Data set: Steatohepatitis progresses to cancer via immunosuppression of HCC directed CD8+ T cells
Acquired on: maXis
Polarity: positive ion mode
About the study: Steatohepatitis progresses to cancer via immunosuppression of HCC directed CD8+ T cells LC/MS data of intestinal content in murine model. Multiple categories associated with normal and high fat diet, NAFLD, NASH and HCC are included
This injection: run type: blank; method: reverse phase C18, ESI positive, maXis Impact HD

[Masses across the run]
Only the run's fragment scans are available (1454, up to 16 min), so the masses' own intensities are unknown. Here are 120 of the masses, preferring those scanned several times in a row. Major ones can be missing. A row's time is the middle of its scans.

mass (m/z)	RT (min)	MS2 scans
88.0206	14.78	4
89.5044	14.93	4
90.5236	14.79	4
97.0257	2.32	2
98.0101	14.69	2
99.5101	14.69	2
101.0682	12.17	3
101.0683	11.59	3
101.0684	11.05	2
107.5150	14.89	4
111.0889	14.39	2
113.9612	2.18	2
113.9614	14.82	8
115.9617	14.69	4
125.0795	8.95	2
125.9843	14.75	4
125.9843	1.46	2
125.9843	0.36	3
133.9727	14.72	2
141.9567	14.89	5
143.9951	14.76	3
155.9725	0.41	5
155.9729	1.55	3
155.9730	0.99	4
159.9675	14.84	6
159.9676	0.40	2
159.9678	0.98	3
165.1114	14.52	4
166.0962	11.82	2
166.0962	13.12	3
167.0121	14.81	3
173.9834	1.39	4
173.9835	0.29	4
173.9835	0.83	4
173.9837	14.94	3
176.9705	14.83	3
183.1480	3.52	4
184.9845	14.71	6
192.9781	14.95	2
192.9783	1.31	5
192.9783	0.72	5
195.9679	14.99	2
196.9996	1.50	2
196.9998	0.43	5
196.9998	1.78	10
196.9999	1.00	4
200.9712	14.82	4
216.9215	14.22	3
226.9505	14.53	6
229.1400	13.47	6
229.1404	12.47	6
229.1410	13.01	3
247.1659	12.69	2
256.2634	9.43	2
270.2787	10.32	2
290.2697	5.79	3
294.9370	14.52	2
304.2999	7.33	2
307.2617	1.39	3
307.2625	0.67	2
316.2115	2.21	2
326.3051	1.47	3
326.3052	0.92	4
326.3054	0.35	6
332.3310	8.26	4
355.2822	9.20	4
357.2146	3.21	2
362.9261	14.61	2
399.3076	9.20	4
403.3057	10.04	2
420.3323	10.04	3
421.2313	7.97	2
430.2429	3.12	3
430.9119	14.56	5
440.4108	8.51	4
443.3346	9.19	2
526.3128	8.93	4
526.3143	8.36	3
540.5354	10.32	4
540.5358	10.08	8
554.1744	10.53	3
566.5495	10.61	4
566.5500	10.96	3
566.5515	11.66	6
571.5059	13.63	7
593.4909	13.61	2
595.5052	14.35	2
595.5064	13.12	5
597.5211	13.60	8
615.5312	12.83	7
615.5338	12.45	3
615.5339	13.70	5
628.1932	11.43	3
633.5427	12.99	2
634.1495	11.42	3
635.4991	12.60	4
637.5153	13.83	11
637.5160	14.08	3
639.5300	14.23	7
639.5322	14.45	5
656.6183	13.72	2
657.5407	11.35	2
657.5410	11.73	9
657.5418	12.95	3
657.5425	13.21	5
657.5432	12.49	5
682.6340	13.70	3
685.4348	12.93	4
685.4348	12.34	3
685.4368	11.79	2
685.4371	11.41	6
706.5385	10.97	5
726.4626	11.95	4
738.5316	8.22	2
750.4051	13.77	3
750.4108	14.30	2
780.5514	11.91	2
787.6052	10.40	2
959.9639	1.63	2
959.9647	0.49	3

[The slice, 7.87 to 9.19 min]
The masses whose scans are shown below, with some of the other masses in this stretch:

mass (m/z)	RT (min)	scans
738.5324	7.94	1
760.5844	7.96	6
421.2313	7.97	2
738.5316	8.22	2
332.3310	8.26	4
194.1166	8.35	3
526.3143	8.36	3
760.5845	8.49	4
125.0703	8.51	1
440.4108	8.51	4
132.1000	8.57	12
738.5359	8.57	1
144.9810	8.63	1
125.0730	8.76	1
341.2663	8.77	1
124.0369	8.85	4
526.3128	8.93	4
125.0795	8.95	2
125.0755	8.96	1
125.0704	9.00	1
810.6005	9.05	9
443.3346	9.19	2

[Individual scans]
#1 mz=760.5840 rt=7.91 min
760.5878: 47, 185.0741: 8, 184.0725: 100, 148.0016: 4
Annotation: phosphatidylcholine; PC 34:1; C42H82NO8P; [M+H]+. Only the total of carbons and double bonds is known.
Fragment ions: 760.5878 C42H83NO8P+ (precursor); 184.0725 C5H15NO4P+

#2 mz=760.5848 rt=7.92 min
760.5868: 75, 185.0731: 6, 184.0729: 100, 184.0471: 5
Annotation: Fragments are those of a phosphatidylcholine. Mass fits PC 34:1, C42H82NO8P, as [M+H]+.
Fragment ions: 760.5868 C42H83NO8P+ (precursor); 184.0729 C5H15NO4P+

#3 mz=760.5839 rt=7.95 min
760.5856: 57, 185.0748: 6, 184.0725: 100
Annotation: Fragments are those of a phosphatidylcholine. Mass fits PC 34:1, C42H82NO8P, as [M+H]+. Only the total of carbons and double bonds is known.
Fragment ions: 760.5856 C42H83NO8P+ (precursor); 184.0725 C5H15NO4P+

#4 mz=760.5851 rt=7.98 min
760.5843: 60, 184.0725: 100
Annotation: Fragments are those of a phosphatidylcholine. Mass fits PC 34:1, C42H82NO8P, as [M+H]+. Sum composition; the individual chains are not resolved.
Fragment ions: 760.5843 C42H83NO8P+ (precursor); 184.0725 C5H15NO4P+

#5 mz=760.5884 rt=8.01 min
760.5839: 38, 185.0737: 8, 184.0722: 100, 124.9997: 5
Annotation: Lipid: PC 34:1 (C42H82NO8P, [M+H]+).
Fragment ions: 760.5839 C42H83NO8P+ (precursor); 184.0722 C5H15NO4P+; 124.9997 C2H6O4P+

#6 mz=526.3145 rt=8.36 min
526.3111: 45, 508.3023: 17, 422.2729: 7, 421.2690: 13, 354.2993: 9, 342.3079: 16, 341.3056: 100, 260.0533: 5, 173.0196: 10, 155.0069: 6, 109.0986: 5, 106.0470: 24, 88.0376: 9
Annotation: Probably LPS 18:0, C24H48NO9P, as [M+H]+.
Fragment ions: 526.3111 C24H49NO9P+ (precursor); 508.3023 C24H47NO8P+; 421.2690 C21H42O6P+; 354.2993 C21H40NO3+; 341.3056 C21H41O3+; 173.0196 C3H10O6P+; 88.0376 C3H6NO2+

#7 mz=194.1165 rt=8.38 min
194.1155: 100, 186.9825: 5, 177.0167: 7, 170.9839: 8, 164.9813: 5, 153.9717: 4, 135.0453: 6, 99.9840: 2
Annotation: Ion formula C11H16NO2+; adduct and structure open. This scan alone may not settle the call.

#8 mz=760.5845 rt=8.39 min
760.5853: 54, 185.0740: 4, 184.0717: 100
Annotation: PC 34:1, C42H82NO8P, [M+H]+; phosphatidylcholine by its class-specific fragments.
Fragment ions: 760.5853 C42H83NO8P+ (precursor); 184.0717 C5H15NO4P+

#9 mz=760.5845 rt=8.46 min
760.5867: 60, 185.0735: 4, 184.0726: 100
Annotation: Level 3: PC 34:1 | C42H82NO8P | [M+H]+. Only the total of carbons and double bonds is known.
Fragment ions: 760.5867 C42H83NO8P+ (precursor); 184.0726 C5H15NO4P+

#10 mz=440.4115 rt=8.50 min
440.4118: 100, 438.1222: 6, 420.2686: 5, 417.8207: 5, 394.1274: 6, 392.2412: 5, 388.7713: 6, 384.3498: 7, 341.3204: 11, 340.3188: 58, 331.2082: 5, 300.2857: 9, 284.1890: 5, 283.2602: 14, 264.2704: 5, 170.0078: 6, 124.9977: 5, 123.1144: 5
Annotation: Best ion formula, uncertain: C27H54NO3+. This scan alone may not settle the call.
Fragment ions: 440.4118 C27H54NO3+ (precursor); 384.3498 C23H46NO3+; 340.3188 C21H42NO2+; 283.2602 C18H35O2+; 264.2704 C18H34N+

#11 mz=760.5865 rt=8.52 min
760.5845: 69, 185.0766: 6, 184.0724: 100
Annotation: phosphatidylcholine; PC 34:1; C42H82NO8P; [M+H]+.
Fragment ions: 760.5845 C42H83NO8P+ (precursor); 184.0724 C5H15NO4P+

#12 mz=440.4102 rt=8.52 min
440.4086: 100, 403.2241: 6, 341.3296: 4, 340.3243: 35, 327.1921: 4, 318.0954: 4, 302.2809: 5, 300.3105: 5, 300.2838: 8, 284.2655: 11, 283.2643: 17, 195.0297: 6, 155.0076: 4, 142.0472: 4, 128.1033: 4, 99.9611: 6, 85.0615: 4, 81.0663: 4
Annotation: Best ion formula, uncertain: C27H54NO3+.

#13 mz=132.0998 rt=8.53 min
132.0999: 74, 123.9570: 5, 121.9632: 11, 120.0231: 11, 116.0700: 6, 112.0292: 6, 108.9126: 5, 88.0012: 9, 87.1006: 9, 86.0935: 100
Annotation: Losses from the precursor: CH2O2 to 86.0935.

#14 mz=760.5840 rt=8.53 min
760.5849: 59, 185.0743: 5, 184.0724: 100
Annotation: Level 3: PC 34:1 | C42H82NO8P | [M+H]+.
Fragment ions: 760.5849 C42H83NO8P+ (precursor); 184.0724 C5H15NO4P+

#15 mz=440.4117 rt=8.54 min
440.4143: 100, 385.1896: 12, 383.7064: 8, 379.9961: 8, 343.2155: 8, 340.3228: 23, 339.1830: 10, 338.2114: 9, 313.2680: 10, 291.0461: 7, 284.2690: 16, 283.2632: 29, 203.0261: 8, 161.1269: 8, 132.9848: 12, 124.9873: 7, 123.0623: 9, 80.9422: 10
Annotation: Best ion formula, uncertain: C27H54NO3+. This scan alone may not settle the call.

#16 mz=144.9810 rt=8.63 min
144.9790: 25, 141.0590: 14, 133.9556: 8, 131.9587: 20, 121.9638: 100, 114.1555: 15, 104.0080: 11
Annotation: Reads as inorganic or metal-containing ion. This scan alone may not settle the call.

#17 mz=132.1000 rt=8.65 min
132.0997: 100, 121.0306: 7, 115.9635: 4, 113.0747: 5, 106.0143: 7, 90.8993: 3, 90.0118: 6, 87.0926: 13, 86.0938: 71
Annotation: Losses from the precursor: CH2O2 to 86.0938.

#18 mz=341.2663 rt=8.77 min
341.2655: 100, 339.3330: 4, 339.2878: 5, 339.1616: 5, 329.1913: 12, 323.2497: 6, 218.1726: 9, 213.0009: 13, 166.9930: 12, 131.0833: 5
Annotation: Best ion formula, uncertain: C20H37O4+. This scan alone may not settle the call.

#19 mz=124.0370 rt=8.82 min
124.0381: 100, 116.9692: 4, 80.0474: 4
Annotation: C4H7NNaO2+; most likely C4H7NO2 as [M+Na]+. No structure assigned. This scan alone may not settle the call.
Possible structures for C4H7NO2 [M+Na]+ (probability): Acetoacetamide, CC(=O)CC(N)=O, p=20%; 3-iminobutanoic acid, CC(=N)CC(=O)O, p=4%; not listed, p=76%
Fragment ions: 124.0381 C4H7NNaO2+ (precursor); 80.0474 C3H7NNa+

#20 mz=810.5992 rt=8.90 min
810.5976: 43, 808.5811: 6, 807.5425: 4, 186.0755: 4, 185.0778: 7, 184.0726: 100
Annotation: Level 3: PC 38:4 | C46H84NO8P | [M+H]+.
Fragment ions: 810.5976 C46H85NO8P+ (precursor); 184.0726 C5H15NO4P+

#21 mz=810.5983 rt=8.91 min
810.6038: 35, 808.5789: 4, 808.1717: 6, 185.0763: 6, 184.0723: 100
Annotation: Level 3: PC 38:4 | C46H84NO8P | [M+H]+.
Fragment ions: 810.6038 C46H85NO8P+ (precursor); 184.0723 C5H15NO4P+

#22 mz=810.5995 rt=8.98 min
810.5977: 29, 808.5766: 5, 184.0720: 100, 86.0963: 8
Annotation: Level 3: PC 38:4 | C46H84NO8P | [M+H]+. Sum composition; the individual chains are not resolved.
Fragment ions: 810.5977 C46H85NO8P+ (precursor); 184.0720 C5H15NO4P+; 86.0963 C5H12N+

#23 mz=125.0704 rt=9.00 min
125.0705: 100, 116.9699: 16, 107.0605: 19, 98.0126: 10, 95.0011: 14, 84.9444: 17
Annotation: Best ion formula, uncertain: C6H9N2O+.

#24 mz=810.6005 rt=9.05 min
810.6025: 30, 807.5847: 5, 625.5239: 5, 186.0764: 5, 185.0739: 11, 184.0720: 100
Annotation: PC 38:4, C46H84NO8P, [M+H]+; phosphatidylcholine by its class-specific fragments.
Fragment ions: 810.6025 C46H85NO8P+ (precursor); 625.5239 C41H69O4+; 184.0720 C5H15NO4P+

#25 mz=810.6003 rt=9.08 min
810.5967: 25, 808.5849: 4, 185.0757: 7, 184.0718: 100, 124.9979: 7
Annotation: Level 3: PC 38:4 | C46H84NO8P | [M+H]+. Only the total of carbons and double bonds is known.
Fragment ions: 810.5967 C46H85NO8P+ (precursor); 184.0718 C5H15NO4P+

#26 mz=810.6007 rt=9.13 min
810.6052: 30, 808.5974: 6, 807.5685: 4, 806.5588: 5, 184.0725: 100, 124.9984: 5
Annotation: C46H85NO8P+; most likely C46H84NO8P as [M+H]+. No structure assigned. Class: Glycerophospholipids.
Fragment ions: 810.6052 C46H85NO8P+ (precursor); 184.0725 C5H15NO4P+; 124.9984 C2H6O4P+

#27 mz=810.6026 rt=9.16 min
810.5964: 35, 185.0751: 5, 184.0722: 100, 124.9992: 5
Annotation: Lipid: PC 38:4 (C46H84NO8P, [M+H]+).
Fragment ions: 810.5964 C46H85NO8P+ (precursor); 184.0722 C5H15NO4P+; 124.9992 C2H6O4P+

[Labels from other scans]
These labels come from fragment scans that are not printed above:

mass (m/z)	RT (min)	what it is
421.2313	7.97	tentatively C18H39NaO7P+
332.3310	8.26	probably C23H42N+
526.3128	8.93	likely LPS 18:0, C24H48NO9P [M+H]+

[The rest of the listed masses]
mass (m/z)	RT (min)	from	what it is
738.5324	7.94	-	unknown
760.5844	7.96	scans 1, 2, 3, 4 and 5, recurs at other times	PC 34:1, C42H82NO8P [M+H]+ (perhaps background, or a peak's tail)
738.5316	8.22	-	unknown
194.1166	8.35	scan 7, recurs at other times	probably C11H16NO2+ (perhaps background, or a peak's tail)
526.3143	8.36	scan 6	likely LPS 18:0, C24H48NO9P [M+H]+
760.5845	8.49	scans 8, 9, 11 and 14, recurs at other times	PC 34:1, C42H82NO8P [M+H]+ (perhaps background, or a peak's tail)
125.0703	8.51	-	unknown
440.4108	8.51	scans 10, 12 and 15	tentatively C27H54NO3+
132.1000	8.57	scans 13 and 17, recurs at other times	unknown (perhaps background, or a peak's tail)
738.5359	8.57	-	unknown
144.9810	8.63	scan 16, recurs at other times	probably an inorganic or metal-containing ion (perhaps background, or a peak's tail)
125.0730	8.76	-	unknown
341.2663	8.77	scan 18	tentatively C20H37O4+
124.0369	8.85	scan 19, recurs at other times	probably C4H7NO2 [M+Na]+ (perhaps background, or a peak's tail)
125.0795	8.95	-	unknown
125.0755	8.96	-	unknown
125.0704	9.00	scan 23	tentatively C6H9N2O+
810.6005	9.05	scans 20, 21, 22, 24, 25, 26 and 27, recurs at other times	PC 38:4, C46H84NO8P [M+H]+ (perhaps background, or a peak's tail)
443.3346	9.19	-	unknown